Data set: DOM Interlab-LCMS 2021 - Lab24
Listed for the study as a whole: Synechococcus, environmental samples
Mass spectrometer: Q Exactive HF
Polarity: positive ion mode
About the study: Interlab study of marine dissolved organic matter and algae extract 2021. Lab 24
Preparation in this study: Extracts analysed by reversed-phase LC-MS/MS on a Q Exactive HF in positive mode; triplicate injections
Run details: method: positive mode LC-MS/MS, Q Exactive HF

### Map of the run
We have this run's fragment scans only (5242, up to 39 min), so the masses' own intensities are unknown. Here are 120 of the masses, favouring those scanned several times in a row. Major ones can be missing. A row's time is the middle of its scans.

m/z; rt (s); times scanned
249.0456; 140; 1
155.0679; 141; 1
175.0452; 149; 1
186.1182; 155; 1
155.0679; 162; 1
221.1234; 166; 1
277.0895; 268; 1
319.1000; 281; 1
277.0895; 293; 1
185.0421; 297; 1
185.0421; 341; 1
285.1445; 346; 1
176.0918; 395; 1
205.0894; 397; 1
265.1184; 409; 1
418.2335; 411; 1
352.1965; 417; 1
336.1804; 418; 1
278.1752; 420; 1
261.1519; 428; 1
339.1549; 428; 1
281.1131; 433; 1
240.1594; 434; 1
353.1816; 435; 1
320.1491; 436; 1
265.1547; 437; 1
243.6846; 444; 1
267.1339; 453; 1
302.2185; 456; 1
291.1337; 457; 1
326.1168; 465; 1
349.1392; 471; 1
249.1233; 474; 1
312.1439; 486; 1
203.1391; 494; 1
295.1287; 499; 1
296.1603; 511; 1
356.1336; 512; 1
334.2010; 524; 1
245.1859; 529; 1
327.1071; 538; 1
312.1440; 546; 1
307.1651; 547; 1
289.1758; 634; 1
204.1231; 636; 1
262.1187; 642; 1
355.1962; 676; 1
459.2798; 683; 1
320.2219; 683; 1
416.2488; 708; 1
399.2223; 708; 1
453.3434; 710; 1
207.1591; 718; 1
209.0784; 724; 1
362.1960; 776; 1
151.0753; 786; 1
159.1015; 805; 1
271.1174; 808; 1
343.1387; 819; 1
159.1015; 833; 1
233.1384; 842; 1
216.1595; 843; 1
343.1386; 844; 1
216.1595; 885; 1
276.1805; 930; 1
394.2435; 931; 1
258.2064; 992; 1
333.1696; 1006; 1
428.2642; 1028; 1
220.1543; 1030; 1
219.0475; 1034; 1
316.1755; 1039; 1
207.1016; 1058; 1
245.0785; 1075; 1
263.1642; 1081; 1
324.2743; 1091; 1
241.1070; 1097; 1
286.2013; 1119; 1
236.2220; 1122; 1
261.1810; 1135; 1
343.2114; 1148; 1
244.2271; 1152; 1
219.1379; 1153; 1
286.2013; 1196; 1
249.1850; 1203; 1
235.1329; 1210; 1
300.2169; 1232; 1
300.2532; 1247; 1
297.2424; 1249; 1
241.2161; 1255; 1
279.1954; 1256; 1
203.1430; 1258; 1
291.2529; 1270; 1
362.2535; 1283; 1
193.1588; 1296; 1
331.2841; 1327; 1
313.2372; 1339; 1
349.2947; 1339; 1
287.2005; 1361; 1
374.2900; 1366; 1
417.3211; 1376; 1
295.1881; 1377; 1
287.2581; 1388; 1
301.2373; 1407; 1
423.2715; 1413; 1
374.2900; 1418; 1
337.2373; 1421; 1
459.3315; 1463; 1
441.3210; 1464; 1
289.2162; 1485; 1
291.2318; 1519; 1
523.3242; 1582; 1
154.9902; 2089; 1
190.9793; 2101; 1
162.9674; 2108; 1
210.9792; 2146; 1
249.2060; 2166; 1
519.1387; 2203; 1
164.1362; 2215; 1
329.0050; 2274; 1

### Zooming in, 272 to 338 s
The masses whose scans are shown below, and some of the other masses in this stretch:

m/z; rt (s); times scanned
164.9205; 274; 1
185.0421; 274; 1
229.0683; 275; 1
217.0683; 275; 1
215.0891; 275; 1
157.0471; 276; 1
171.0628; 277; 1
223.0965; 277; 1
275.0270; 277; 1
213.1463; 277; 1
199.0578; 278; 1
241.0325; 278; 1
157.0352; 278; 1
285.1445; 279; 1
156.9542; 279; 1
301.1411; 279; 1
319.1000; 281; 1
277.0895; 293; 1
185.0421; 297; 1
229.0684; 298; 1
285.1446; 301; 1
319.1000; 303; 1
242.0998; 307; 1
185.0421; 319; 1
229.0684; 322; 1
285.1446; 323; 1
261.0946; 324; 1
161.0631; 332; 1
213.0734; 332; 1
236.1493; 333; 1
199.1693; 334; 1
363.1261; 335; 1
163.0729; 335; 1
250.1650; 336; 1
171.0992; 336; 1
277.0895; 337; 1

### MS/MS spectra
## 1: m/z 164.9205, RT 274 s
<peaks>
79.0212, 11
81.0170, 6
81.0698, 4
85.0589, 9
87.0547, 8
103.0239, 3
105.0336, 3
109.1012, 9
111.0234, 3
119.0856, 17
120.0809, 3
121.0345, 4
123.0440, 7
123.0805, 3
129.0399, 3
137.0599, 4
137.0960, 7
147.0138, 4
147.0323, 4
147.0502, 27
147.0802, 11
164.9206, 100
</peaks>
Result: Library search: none. No formula scored well.

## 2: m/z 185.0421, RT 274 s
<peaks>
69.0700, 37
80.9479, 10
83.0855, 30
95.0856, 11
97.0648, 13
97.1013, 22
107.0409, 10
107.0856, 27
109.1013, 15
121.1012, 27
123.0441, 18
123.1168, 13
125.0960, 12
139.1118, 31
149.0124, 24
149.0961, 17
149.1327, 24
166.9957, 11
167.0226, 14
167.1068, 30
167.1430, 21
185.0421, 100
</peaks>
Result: The ion is C6H10NaO5+.

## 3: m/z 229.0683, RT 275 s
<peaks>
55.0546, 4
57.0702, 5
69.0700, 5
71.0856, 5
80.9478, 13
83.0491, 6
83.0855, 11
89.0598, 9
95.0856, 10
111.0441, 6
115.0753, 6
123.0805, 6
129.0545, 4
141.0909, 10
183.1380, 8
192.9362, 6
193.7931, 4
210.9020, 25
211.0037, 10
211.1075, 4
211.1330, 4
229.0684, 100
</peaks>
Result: Best ion formula, uncertain: C8H14NaO6+.
Assigned peaks:
55.0546 = C4H7+
57.0702 = C4H9+
69.0700 = C5H9+
71.0856 = C5H11+
83.0491 = C5H7O+
83.0855 = C6H11+
89.0598 = C4H9O2+
111.0441 = C6H7O2+
115.0753 = C6H11O2+
129.0545 = C6H9O3+
229.0684 = C8H14NaO6+ (precursor)

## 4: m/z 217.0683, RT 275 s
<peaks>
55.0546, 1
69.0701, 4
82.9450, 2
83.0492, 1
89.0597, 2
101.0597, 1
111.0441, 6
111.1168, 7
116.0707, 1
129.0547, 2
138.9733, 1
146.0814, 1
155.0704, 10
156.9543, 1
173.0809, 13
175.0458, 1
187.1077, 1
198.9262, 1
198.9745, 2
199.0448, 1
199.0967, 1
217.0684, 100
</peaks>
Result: Best ion formula, uncertain: C7H14NaO6+. This ion alone may not settle the call.

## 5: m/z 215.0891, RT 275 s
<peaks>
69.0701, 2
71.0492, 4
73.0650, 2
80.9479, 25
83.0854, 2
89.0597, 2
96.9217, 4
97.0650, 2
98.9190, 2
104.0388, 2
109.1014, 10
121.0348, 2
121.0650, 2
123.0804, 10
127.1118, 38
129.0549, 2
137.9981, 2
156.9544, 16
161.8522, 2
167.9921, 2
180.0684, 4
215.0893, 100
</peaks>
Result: Best ion formula, uncertain: C8H16NaO5+. The call may need more than this one scan.
Assigned peaks:
69.0701 = C5H9+
71.0492 = C4H7O+
73.0650 = C4H9O+
83.0854 = C6H11+
89.0597 = C4H9O2+
97.0650 = C6H9O+
121.0650 = C8H9O+
123.0804 = C8H11O+
129.0549 = C6H9O3+
215.0893 = C8H16NaO5+ (precursor)

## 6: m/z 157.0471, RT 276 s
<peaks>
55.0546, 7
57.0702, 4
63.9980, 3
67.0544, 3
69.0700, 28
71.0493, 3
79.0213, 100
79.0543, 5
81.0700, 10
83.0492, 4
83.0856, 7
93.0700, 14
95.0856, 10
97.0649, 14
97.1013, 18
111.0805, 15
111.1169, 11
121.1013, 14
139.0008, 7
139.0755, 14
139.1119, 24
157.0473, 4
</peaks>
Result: Best ion formula, uncertain: C5H10NaO4+. Some main peaks are unassigned, so the spectrum may be mixed.

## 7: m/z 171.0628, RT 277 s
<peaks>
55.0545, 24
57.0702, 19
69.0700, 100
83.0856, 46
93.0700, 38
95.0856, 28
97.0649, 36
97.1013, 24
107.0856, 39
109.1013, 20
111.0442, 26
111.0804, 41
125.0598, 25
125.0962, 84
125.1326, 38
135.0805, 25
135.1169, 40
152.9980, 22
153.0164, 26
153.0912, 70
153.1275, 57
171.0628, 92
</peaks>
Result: Likely formula C6H12O4 ([M+Na]+, ion C6H12NaO4+).

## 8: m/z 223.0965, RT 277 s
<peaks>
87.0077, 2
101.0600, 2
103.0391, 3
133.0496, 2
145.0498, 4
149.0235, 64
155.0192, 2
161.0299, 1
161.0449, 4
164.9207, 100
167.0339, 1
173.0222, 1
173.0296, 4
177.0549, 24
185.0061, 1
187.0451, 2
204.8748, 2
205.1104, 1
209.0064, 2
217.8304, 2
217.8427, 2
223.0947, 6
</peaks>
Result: The ion is C12H15O4+. Some main peaks are unassigned, so the spectrum may be mixed.

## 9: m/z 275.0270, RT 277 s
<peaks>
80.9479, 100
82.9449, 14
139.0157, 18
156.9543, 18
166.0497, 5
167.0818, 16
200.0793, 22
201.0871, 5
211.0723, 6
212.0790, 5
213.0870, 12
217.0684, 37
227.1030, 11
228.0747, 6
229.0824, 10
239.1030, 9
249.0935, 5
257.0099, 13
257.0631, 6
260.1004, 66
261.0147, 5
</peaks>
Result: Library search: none. No formula scored well. Low-mass fragments fit 166.0497 C8H8NO3+.

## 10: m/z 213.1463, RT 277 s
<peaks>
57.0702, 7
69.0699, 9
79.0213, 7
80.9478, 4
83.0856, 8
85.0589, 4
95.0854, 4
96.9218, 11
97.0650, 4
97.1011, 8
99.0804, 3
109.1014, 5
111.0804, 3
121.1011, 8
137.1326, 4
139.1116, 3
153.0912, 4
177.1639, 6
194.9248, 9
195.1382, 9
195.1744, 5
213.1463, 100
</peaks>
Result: Best ion formula, uncertain: C10H22NaO3+. This ion alone may not settle the call.

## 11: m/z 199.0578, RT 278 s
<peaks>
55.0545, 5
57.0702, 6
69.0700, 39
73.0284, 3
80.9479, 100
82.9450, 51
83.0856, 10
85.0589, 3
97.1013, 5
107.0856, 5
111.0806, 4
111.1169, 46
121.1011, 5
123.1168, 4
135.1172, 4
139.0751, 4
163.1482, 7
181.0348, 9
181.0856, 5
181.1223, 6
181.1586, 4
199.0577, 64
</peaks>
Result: Best ion formula, uncertain: C7H12NaO5+. Some main peaks are unassigned, so the spectrum may be mixed.

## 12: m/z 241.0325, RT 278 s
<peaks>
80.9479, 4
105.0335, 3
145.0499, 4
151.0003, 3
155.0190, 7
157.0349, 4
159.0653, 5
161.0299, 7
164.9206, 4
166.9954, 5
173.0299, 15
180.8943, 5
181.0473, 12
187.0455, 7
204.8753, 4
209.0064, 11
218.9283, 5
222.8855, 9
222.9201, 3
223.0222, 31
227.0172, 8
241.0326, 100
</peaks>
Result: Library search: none. No formula scored well. Losses from the precursor: H2O to 223.0222, CH4O to 209.0064. Low-mass fragments fit 145.0499 C6H9O4+.

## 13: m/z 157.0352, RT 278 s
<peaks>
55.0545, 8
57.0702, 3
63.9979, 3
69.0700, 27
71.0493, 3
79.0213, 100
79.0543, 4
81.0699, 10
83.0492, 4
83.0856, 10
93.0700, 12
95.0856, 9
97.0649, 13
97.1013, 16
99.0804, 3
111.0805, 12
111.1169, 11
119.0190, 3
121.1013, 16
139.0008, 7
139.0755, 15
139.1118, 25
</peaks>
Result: Best ion formula, uncertain: C4H13O2S2+. Some main peaks are unassigned, so the spectrum may be mixed.

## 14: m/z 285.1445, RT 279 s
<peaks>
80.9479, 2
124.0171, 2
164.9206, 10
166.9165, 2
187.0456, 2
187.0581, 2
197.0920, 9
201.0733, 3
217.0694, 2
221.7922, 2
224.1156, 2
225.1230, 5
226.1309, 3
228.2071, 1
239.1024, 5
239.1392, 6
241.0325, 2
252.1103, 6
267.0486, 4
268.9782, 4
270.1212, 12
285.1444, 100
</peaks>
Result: Tentatively Palythene, CC=CNC1=C(OC)C(=NCC(=O)O)CC(O)(CO)C1 (C13H20N2O5, [M+H]+).
Chance of each structure for C13H20N2O5 [M+H]+:
Palythene, CC=CNC1=C(OC)C(=NCC(=O)O)CC(O)(CO)C1 (56%)
not listed (44%)
Assigned peaks:
197.0920 = C9H13N2O3+ loss of C4H8O2
224.1156 = C11H16N2O3+•
225.1230 = C11H17N2O3+ loss of C2H4O2
226.1309 = C11H18N2O3+•
239.1024 = C11H15N2O4+ loss of C2H6O
239.1392 = C12H19N2O3+ loss of CH2O2
252.1103 = C12H16N2O4+•
270.1212 = C12H18N2O5+•
285.1444 = C13H21N2O5+ (precursor)

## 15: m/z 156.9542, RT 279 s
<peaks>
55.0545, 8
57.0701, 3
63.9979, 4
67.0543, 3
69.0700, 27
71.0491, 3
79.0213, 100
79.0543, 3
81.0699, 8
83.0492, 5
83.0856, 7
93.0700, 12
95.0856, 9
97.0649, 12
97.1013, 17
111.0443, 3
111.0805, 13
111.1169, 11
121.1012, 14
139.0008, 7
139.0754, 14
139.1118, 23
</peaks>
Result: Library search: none. No formula scored well.

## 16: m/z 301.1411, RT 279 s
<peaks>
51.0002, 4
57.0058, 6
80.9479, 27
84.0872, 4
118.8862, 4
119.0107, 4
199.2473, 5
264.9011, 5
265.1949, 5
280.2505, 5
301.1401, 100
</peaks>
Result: Best ion formula, uncertain: C16H22NaO4+.

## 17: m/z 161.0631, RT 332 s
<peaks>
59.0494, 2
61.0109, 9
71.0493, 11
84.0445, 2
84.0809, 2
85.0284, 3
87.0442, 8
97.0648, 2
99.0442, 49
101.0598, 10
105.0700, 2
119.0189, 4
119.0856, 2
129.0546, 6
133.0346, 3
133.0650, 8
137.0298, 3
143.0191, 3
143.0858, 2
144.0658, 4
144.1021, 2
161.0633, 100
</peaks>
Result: Best ion formula, uncertain: C7H13O2S+. The call may need more than this one scan.
Assigned peaks:
59.0494 = C3H7O+
61.0109 = C2H5S+
71.0493 = C4H7O+ loss of C3H6OS
85.0284 = C4H5O2+ loss of C3H8S
87.0442 = C4H7O2+ loss of C3H6S
97.0648 = C6H9O+ loss of CH4OS
99.0442 = C5H7O2+ loss of C2H6S
101.0598 = C5H9O2+ loss of C2H4S
161.0633 = C7H13O2S+ (precursor)

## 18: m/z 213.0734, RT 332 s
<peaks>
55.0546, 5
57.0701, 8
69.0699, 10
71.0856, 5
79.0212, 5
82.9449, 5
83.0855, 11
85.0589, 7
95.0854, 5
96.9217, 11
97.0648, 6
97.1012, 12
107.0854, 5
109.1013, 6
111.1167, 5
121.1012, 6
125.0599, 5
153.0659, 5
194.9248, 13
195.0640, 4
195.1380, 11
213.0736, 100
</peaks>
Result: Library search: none. No formula scored well. Losses from the precursor: H2O to 195.0640. Low-mass fragments fit 153.0659 C7H9N2O2+, 97.0648 C6H9O+, 83.0855 C6H11+, 71.0856 C5H11+, 69.0699 C5H9+, 57.0701 C4H9+, 55.0546 C4H7+.

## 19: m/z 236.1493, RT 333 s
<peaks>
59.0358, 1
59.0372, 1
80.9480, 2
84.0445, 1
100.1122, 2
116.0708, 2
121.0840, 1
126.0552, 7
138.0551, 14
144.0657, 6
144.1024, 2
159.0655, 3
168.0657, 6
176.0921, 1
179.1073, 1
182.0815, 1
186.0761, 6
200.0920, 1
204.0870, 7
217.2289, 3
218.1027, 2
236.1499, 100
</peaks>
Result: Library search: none. No formula scored well. Low-mass fragments fit 144.1024 C7H14NO2+, 116.0708 C5H10NO2+, 100.1122 C6H14N+.

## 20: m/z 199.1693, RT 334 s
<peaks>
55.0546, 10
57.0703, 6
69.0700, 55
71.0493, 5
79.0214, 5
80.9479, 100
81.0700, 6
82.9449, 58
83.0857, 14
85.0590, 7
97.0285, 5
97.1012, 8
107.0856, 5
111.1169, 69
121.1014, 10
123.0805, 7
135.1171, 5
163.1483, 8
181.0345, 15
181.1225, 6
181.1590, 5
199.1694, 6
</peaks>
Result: The ion is C12H23O2+.

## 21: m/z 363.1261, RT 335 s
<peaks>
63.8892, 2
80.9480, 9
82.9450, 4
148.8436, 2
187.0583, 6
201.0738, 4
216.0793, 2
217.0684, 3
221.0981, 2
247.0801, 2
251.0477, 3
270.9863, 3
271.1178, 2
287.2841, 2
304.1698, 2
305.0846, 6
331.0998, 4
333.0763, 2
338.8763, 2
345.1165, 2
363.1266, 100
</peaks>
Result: Likely formula C13H24O10 ([M+Na]+, ion C13H24NaO10+).

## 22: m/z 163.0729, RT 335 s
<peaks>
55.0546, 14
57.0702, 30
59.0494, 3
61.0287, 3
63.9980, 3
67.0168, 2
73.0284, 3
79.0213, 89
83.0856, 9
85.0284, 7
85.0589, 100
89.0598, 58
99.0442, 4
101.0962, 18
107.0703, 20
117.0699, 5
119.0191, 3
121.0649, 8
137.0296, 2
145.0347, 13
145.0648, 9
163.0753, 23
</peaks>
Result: Likely formula C10H10O2 ([M+H]+, ion C10H11O2+). Some main peaks are unassigned, so the spectrum may be mixed.

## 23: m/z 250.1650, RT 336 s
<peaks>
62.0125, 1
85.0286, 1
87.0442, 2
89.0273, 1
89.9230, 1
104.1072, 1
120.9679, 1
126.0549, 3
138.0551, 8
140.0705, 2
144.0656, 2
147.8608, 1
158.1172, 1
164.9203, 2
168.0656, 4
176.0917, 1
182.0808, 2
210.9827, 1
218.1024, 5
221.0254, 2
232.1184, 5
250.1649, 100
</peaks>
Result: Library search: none. No formula scored well. Losses from the precursor: C6H10O4 to 104.1072. Low-mass fragments fit 158.1172 C8H16NO2+, 104.1072 C5H14NO+, 87.0442 C4H7O2+. Possible markers: 104.1072 (choline).

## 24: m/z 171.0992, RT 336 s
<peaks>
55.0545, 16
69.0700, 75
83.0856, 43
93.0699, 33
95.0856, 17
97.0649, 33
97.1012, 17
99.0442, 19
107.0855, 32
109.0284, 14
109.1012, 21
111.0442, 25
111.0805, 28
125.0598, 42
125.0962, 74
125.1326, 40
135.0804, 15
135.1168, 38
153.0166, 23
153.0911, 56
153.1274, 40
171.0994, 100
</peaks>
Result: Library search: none. No formula scored well. Low-mass fragments fit 125.0598 C7H9O2+, 111.0442 C6H7O2+, 99.0442 C5H7O2+, 97.0649 C6H9O+.

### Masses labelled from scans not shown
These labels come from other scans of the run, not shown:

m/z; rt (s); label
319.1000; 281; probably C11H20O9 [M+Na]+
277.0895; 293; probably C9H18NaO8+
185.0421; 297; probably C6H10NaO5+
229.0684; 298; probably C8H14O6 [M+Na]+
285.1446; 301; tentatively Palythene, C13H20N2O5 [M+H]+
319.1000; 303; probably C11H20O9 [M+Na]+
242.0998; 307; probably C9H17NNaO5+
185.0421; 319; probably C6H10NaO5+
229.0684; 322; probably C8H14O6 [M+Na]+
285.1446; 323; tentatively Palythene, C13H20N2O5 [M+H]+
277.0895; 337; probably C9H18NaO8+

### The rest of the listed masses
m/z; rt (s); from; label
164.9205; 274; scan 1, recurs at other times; unlabelled (perhaps background, or a peak's tail)
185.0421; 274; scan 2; probably C6H10NaO5+
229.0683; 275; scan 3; tentatively C8H14NaO6+
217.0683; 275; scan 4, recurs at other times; tentatively C7H14NaO6+ (perhaps background, or a peak's tail)
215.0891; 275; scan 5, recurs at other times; tentatively C8H16NaO5+ (perhaps background, or a peak's tail)
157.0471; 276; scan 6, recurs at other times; tentatively C5H10NaO4+ (the spectrum may be mixed) (perhaps background, or a peak's tail)
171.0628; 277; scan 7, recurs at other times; probably C6H12O4 [M+Na]+ (perhaps background, or a peak's tail)
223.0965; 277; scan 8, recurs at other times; probably C12H15O4+ (the spectrum may be mixed) (perhaps background, or a peak's tail)
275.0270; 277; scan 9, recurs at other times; unlabelled (perhaps background, or a peak's tail)
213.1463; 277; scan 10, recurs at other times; tentatively C10H22NaO3+ (perhaps background, or a peak's tail)
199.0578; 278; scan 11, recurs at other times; tentatively C7H12NaO5+ (the spectrum may be mixed) (perhaps background, or a peak's tail)
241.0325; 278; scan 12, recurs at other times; unlabelled (perhaps background, or a peak's tail)
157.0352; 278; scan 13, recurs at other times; tentatively C4H13O2S2+ (the spectrum may be mixed) (perhaps background, or a peak's tail)
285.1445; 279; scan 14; tentatively Palythene, C13H20N2O5 [M+H]+
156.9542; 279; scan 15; unlabelled
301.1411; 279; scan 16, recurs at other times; tentatively C16H22NaO4+ (perhaps background, or a peak's tail)
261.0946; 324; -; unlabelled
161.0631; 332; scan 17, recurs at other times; tentatively C7H13O2S+ (perhaps background, or a peak's tail)
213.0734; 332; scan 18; unlabelled
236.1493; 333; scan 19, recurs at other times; unlabelled (perhaps background, or a peak's tail)
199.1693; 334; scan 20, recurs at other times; probably C12H23O2+ (perhaps background, or a peak's tail)
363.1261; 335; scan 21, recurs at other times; probably C13H24O10 [M+Na]+ (perhaps background, or a peak's tail)
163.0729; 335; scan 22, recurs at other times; probably C10H10O2 [M+H]+ (the spectrum may be mixed) (perhaps background, or a peak's tail)
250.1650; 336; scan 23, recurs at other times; unlabelled (perhaps background, or a peak's tail)
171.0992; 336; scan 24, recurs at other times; unlabelled (perhaps background, or a peak's tail)